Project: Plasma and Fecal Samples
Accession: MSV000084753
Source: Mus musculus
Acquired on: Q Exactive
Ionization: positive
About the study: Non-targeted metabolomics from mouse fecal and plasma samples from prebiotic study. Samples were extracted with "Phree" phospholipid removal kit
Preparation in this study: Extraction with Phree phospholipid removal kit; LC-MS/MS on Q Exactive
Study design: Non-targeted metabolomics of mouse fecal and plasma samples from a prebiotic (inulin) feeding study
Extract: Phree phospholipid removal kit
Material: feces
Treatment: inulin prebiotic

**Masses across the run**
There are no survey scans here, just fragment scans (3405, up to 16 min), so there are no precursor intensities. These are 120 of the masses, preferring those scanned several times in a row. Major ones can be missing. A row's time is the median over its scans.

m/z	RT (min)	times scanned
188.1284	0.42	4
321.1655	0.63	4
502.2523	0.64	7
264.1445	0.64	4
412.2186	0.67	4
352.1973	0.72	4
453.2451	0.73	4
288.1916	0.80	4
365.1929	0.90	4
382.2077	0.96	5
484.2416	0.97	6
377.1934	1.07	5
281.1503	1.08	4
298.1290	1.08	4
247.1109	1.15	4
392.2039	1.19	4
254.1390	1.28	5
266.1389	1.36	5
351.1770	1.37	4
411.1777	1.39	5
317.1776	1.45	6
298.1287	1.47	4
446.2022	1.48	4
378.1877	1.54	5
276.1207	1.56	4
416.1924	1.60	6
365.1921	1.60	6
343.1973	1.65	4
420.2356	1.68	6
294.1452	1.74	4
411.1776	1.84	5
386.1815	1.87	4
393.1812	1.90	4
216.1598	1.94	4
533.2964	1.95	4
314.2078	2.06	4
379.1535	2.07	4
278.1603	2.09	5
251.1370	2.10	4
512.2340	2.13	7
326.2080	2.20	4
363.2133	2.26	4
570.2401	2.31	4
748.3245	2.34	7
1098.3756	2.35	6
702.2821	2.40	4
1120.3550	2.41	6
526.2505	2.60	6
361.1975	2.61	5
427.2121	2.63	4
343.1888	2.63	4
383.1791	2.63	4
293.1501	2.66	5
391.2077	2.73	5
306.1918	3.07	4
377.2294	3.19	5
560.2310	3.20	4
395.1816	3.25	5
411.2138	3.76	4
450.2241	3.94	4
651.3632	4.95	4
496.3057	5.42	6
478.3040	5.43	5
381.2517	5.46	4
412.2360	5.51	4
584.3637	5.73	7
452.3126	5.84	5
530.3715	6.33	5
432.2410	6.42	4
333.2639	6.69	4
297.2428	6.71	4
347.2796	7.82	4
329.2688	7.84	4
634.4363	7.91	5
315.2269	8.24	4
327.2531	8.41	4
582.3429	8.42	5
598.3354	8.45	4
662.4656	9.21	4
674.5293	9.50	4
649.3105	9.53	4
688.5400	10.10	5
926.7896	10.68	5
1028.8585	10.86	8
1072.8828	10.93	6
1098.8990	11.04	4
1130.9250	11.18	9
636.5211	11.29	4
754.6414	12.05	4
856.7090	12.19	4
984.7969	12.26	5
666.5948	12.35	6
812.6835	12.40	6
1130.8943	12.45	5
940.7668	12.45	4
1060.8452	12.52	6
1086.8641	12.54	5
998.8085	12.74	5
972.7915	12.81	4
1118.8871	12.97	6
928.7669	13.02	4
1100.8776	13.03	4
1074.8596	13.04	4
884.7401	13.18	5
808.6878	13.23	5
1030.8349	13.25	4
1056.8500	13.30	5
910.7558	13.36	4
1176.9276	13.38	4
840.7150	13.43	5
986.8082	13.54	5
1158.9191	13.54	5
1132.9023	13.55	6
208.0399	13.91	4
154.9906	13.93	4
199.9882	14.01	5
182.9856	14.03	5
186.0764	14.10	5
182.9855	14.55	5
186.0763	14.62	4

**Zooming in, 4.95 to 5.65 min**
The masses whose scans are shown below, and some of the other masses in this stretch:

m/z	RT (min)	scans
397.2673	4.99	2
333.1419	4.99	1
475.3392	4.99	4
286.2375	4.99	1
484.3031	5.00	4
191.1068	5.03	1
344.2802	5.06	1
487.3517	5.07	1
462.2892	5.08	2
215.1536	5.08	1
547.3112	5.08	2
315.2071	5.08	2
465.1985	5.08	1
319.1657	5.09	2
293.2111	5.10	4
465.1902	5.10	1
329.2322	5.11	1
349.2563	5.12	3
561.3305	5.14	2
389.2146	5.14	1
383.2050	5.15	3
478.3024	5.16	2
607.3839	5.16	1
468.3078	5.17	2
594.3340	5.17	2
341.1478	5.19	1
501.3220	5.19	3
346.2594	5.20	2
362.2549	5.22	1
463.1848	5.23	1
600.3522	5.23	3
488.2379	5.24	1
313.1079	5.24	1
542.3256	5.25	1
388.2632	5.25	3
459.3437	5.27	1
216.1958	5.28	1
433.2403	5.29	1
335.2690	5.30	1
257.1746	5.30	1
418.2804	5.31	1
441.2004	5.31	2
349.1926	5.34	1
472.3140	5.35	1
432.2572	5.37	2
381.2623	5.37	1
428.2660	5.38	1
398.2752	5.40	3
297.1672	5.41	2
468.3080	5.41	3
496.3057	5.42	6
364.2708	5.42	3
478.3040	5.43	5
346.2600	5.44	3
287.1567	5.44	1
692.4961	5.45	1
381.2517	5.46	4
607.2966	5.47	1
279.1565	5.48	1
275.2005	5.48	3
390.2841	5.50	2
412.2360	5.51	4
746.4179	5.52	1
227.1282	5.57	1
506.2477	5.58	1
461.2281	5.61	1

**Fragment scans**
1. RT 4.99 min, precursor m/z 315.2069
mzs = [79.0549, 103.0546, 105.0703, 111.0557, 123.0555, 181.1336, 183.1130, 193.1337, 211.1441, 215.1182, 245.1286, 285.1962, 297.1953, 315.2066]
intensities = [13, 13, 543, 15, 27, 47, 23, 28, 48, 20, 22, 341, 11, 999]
Ion formula probably C19H27N2O2+. Estimated probability 0.53.
Peak assignments:
105.0703 C8H9+
123.0555 C6H7N2O+
181.1336 C10H17N2O+
183.1130 C9H15N2O2+
193.1337 C11H17N2O+
211.1441 C11H19N2O2+
245.1286 C14H17N2O2+
285.1962 C18H25N2O+
315.2066 C19H27N2O2+ precursor

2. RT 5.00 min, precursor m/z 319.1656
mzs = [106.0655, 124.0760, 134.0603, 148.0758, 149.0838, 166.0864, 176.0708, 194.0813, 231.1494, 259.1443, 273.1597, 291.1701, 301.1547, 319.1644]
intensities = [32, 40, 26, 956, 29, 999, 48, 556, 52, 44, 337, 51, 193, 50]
C17H23N2O4+; most likely C17H22N2O4 as [M+H]+. No structure assigned. Estimated probability 0.95.
Peak assignments:
148.0758 C9H10NO+
166.0864 C9H12NO2+
176.0708 C10H10NO2+
194.0813 C10H12NO3+
231.1494 C14H19N2O+
259.1443 C15H19N2O2+
273.1597 C16H21N2O2+
291.1701 C16H23N2O3+
301.1547 C17H21N2O3+
319.1644 C17H23N2O4+ precursor

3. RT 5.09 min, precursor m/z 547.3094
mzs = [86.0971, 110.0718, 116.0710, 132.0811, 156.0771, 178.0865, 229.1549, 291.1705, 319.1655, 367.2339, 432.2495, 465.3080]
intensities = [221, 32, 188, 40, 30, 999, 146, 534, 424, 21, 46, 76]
By mass alone: 116.0710 C5H10NO2+, 86.0971 C5H12N+.

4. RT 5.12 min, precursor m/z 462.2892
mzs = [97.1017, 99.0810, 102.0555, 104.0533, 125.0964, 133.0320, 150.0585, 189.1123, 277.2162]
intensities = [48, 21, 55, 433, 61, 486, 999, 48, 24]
Ion formula probably C23H44NO6S+. Estimated probability 0.72.
Peak assignments:
97.1017 C7H13+
102.0555 C4H8NO2+
104.0533 C4H10NS+
125.0964 C8H13O+
133.0320 C5H9O2S+
150.0585 C5H12NO2S+
189.1123 C9H17O4+

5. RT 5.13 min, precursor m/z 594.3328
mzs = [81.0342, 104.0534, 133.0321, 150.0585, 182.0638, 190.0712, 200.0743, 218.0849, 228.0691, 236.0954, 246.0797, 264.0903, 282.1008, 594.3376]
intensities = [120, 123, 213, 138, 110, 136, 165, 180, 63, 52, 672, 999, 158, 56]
Candidate ion formulas, none certain: C28H52NO10S+ 0.15. By mass alone: 81.0342 C5H5O+.

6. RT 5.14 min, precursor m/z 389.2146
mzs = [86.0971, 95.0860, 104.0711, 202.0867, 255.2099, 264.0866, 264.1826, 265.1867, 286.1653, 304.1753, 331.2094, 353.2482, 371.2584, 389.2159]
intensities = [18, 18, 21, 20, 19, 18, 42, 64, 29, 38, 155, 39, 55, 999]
By mass alone: 104.0711 C4H10NO2+, 95.0860 C7H11+, 86.0971 C5H12N+.

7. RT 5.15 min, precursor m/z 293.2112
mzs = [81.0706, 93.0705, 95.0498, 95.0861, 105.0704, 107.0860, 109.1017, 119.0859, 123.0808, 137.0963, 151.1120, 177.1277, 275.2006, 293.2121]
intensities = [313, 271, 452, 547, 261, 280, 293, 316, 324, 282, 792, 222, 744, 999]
Ion formula C18H29O3+; adduct and structure open. Estimated probability 1.00.
Peak assignments:
81.0706 C6H9+
93.0705 C7H9+
95.0498 C6H7O+
95.0861 C7H11+
105.0704 C8H9+
107.0860 C8H11+
109.1017 C8H13+
119.0859 C9H11+
123.0808 C8H11O+
137.0963 C9H13O+
151.1120 C10H15O+
177.1277 C12H17O+
275.2006 C18H27O2+
293.2121 C18H29O3+ precursor

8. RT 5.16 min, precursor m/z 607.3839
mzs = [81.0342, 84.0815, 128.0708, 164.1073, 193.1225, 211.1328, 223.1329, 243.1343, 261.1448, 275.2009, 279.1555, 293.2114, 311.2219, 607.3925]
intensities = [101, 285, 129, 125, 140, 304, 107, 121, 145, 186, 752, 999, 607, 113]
By mass alone: 164.1073 C10H14NO+, 128.0708 C6H10NO2+, 84.0815 C5H10N+, 81.0342 C5H5O+.

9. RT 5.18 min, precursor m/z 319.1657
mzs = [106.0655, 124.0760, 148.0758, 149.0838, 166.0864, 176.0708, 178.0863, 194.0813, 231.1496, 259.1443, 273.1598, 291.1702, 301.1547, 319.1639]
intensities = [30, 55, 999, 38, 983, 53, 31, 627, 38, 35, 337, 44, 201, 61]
C17H23N2O4+; most likely C17H22N2O4 as [M+H]+. No structure assigned. Estimated probability 0.95.
Peak assignments:
124.0760 C7H10NO+
148.0758 C9H10NO+
166.0864 C9H12NO2+
176.0708 C10H10NO2+
194.0813 C10H12NO3+
273.1598 C16H21N2O2+
291.1702 C16H23N2O3+
301.1547 C17H21N2O3+
319.1639 C17H23N2O4+ precursor

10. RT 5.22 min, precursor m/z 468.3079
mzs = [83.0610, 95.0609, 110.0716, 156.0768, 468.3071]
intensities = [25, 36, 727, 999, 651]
Ion formula C24H42N3O6+; adduct and structure open. Estimated probability 1.00. Likely class: Carboxylic acids and derivatives.
Peak assignments:
110.0716 C5H8N3+
156.0768 C6H10N3O2+
468.3071 C24H42N3O6+ precursor

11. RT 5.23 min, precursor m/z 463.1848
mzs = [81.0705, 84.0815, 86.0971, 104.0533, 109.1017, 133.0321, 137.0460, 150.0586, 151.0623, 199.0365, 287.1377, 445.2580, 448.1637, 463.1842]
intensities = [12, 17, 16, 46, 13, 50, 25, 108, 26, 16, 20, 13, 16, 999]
Ion formula probably C24H28N2NaO6+.

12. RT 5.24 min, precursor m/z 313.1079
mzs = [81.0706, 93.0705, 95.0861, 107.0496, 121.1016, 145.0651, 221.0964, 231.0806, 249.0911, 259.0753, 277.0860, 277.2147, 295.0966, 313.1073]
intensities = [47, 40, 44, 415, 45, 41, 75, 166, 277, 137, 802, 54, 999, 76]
Ion formula C18H17O5+; adduct and structure open. Estimated probability 1.00.
Peak assignments:
81.0706 C6H9+
93.0705 C7H9+
95.0861 C7H11+
107.0496 C7H7O+
145.0651 C10H9O+
221.0964 C16H13O+
231.0806 C17H11O+
249.0911 C17H13O2+
259.0753 C18H11O2+
277.0860 C18H13O3+
295.0966 C18H15O4+
313.1073 C18H17O5+ precursor

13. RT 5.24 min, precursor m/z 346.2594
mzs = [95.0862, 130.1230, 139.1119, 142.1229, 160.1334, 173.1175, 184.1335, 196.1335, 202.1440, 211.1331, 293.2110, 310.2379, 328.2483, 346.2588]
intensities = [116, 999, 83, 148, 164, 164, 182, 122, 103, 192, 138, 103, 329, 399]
Ion formula C18H36NO5+; adduct and structure open. This ion alone may not settle the call. Estimated probability 0.90.
Peak assignments:
95.0862 C7H11+
130.1230 C7H16NO+
139.1119 C9H15O+
142.1229 C8H16NO+
160.1334 C8H18NO2+
173.1175 C9H17O3+
184.1335 C10H18NO2+
202.1440 C10H20NO3+
293.2110 C18H29O3+
310.2379 C18H32NO3+
328.2483 C18H34NO4+
346.2588 C18H36NO5+ precursor

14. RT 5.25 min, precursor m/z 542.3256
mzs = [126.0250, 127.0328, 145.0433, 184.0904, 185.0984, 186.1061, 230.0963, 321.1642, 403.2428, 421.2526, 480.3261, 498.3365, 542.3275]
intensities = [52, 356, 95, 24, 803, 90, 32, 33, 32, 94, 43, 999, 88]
Candidate ion formulas, none certain: C27H48N3O6S+ 0.17. Losses from the precursor: CO2 to 498.3365.

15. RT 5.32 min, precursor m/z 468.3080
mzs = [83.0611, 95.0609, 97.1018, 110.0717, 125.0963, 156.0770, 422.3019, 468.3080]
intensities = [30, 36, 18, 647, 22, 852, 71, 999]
C24H42N3O6+; most likely C24H41N3O6 as [M+H]+. No structure assigned. Estimated probability 0.96. Likely class: Carboxylic acids and derivatives.
Peak assignments:
95.0609 C5H7N2+
110.0717 C5H8N3+
156.0770 C6H10N3O2+
422.3019 C23H40N3O4+
468.3080 C24H42N3O6+ precursor

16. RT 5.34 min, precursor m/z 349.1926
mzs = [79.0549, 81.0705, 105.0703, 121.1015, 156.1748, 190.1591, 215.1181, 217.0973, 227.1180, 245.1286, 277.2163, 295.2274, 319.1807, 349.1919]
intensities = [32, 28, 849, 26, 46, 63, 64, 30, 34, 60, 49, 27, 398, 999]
Candidate ion formulas, none certain: C22H25N2O2+ 0.12. By mass alone: 156.1748 C10H22N+, 105.0703 C8H9+.

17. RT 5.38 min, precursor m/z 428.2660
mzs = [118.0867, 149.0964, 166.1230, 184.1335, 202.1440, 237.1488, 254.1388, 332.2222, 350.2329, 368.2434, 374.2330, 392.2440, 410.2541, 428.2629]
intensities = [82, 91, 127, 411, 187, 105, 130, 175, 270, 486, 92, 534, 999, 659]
Candidate ion formulas, none certain: C22H38NO7+ 0.60. Top candidate: [M+H]+ of C22H37NO7. If C22H38NO7+: fragment formulas: 410.2541 C22H36NO6+, 392.2440 C22H34NO5+, 374.2330 C22H32NO4+, 368.2434 C20H34NO5+, 350.2329 C20H32NO4+, 332.2222 C20H30NO3+, 254.1388 C13H20NO4+, 237.1488 C14H21O3+, 202.1440 C10H20NO3+, 184.1335 C10H18NO2+, 166.1230 C10H16NO+, 149.0964 C10H13O+, 118.0867 C5H12NO2+.

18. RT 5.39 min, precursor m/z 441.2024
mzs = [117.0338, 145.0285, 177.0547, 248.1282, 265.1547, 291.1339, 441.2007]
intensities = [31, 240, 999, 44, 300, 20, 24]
Putatively Diferuloyl putrescine (C24H28N2O6, [M+H]+): COc1cc(C=CC(=O)NCCCCNC(=O)C=Cc2ccc(O)c(OC)c2)ccc1O. Class: Phenols.
Peak assignments:
117.0338 C8H5O+
145.0285 C9H5O2+
177.0547 C10H9O3+ feruloyl acylium
248.1282 C14H18NO3+ from *CCCCNC(=O)C=Cc1ccc(O)c(OC)c1
265.1547 C14H21N2O3+ from *NCCCCNC(=O)C=Cc1ccc(O)c(OC)c1
291.1339 C15H19N2O4+ from *C(=O)NCCCCNC(=O)C=Cc1ccc(O)c(OC)c1
441.2007 C24H29N2O6+ precursor

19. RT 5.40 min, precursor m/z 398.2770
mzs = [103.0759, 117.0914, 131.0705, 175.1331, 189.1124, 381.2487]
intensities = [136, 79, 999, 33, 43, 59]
C18H40NO8+; most likely C18H36O8 as [M+NH4]+. No structure assigned. Estimated probability 0.97. Likely class: Organooxygen compounds.
Peak assignments:
103.0759 C5H11O2+
117.0914 C6H13O2+
131.0705 C6H11O3+
189.1124 C9H17O4+
381.2487 C18H37O8+
Ranked candidates for C18H36O8 [M+NH4]+:
CC(O)COC(C)COC(C)COC(C)COC(C)COC(C)C(=O)O (in silico): 0.14
CC(O)COC(C)COC(C)COC(C)C(=O)OC(C)COC(C)CO: 0.05
not listed: 0.81

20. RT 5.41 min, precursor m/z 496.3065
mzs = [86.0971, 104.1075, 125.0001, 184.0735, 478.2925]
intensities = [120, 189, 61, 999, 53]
[M+H]+ of PC 15:0, C23H46NO8P. Estimated probability 0.95.
Peak assignments:
86.0971 C5H12N+
104.1075 C5H14NO+
125.0001 C2H6O4P+
184.0735 C5H15NO4P+
478.2925 C23H45NO7P+

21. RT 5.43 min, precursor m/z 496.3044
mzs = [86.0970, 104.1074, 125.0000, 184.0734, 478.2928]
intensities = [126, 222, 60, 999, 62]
[M+H]+ of PC 15:0, C23H46NO8P. Estimated probability 0.95.
Peak assignments:
86.0970 C5H12N+
104.1074 C5H14NO+
125.0000 C2H6O4P+
184.0734 C5H15NO4P+
478.2928 C23H45NO7P+

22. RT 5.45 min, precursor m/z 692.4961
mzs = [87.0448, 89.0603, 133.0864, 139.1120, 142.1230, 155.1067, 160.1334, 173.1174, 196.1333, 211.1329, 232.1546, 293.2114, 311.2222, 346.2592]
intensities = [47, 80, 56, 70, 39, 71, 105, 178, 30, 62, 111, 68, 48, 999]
Candidate ion formulas, none certain: C36H70NO11+ 0.45. By mass alone: 139.1120 C9H15O+, 133.0864 C6H13O3+, 89.0603 C4H9O2+.

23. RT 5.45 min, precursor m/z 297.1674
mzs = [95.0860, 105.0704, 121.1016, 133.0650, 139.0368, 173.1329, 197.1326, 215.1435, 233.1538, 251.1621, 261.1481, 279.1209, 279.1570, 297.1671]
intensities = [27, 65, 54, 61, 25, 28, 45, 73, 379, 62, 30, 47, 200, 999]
Ion formula probably C14H26NaO5+. This ion alone may not settle the call.

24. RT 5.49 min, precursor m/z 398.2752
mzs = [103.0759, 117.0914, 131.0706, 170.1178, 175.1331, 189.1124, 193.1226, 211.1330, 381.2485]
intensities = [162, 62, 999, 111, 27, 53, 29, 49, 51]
Ion formula probably C18H40NO8+. Estimated probability 0.77.
Peak assignments:
103.0759 C5H11O2+
117.0914 C6H13O2+
131.0706 C6H11O3+
170.1178 C9H16NO2+
189.1124 C9H17O4+
211.1330 C12H19O3+
381.2485 C18H37O8+

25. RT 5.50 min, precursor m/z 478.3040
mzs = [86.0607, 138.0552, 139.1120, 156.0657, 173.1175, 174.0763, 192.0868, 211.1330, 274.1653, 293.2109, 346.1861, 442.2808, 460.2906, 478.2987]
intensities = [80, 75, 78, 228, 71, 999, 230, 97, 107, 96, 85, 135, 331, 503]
By mass alone: 139.1120 C9H15O+, 138.0552 C7H8NO2+, 86.0607 C4H8NO+.

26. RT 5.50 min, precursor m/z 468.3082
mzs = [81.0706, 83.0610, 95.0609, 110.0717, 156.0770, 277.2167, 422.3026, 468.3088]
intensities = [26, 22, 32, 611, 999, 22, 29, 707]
Ion formula C24H42N3O6+; adduct and structure open. Estimated probability 1.00. Likely class: Carboxylic acids and derivatives.
Peak assignments:
110.0717 C5H8N3+
156.0770 C6H10N3O2+
468.3088 C24H42N3O6+ precursor

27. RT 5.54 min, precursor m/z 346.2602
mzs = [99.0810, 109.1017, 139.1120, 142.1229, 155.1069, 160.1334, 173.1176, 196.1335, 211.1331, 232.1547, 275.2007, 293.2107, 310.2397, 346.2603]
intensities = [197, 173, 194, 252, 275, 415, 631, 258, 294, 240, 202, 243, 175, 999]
C18H36NO5+; most likely C18H35NO5 as [M+H]+. No structure assigned. Estimated probability 0.86.
Peak assignments:
99.0810 C6H11O+
109.1017 C8H13+
139.1120 C9H15O+
142.1229 C8H16NO+
155.1069 C9H15O2+
160.1334 C8H18NO2+
173.1176 C9H17O3+
232.1547 C11H22NO4+
275.2007 C18H27O2+
293.2107 C18H29O3+
310.2397 C18H32NO3+
346.2603 C18H36NO5+ precursor

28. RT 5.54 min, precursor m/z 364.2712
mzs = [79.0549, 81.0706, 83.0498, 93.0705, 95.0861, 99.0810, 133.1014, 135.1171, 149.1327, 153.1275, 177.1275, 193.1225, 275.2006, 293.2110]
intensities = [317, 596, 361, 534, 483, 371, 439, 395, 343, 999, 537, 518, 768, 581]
A weak lead: FA 18:1;O4, C18H34O6, [M+NH4]+. Estimated probability 0.58.
Peak assignments:
79.0549 C6H7+
81.0706 C6H9+
83.0498 C5H7O+
93.0705 C7H9+
95.0861 C7H11+
99.0810 C6H11O+
133.1014 C10H13+
135.1171 C10H15+
149.1327 C11H17+
153.1275 C10H17O+
177.1275 C12H17O+
193.1225 C12H17O2+
275.2006 C18H27O2+
293.2110 C18H29O3+

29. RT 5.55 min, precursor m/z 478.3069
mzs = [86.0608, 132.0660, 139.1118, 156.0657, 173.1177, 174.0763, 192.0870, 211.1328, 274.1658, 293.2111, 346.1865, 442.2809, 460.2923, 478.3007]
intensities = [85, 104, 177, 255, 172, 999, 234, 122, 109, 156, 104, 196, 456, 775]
By mass alone: 173.1177 C9H17O3+, 132.0660 C5H10NO3+, 86.0608 C4H8NO+.

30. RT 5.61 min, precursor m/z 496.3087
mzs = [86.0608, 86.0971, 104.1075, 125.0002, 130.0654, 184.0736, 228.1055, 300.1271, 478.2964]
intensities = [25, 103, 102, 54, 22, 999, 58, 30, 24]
By mass alone: 104.1075 C5H14NO+, 86.0971 C5H12N+.

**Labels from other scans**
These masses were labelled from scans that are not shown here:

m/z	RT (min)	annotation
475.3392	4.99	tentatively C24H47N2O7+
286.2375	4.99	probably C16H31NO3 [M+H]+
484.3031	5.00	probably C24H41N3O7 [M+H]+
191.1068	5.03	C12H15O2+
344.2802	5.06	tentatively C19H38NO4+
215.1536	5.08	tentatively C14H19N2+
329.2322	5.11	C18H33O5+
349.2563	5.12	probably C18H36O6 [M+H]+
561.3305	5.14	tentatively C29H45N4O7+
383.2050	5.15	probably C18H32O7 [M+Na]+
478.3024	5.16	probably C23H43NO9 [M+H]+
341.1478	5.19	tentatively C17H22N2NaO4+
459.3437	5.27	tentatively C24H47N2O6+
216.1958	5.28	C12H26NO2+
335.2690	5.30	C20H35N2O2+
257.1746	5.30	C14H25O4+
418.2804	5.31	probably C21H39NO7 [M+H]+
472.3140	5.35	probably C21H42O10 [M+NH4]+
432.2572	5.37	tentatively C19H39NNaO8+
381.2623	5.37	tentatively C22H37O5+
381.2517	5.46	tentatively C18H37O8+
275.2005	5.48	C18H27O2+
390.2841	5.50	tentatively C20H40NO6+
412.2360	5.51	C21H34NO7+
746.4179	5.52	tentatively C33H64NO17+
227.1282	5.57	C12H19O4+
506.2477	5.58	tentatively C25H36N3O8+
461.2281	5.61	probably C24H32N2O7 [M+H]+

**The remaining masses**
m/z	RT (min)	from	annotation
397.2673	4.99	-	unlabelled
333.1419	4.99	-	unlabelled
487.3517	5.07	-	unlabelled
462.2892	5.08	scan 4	tentatively C23H44NO6S+
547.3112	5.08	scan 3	unlabelled
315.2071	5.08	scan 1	tentatively C19H27N2O2+
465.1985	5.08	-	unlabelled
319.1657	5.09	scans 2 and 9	probably C17H22N2O4 [M+H]+
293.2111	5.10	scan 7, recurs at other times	C18H29O3+ (perhaps background, or a peak's tail)
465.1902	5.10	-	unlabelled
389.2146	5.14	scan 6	unlabelled
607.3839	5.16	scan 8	unlabelled
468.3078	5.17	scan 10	C24H42N3O6+
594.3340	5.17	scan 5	unlabelled
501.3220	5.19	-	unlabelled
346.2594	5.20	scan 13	probably C18H36NO5+
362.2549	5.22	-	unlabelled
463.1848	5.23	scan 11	tentatively C24H28N2NaO6+
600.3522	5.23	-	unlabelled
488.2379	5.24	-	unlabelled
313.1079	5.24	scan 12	C18H17O5+
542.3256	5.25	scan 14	unlabelled
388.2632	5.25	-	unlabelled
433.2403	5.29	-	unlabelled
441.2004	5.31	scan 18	putatively Diferuloyl putrescine, C24H28N2O6 [M+H]+
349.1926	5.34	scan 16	unlabelled
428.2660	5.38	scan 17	unlabelled
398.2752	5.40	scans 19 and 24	probably C18H36O8 [M+NH4]+
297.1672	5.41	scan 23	tentatively C14H26NaO5+
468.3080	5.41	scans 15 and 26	probably C24H41N3O6 [M+H]+
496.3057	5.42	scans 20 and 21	PC 15:0, C23H46NO8P [M+H]+
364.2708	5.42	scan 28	tentatively FA 18:1;O4, C18H34O6 [M+NH4]+
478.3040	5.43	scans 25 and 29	unlabelled
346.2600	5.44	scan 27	probably C18H35NO5 [M+H]+
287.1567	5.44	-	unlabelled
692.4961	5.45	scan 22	unlabelled
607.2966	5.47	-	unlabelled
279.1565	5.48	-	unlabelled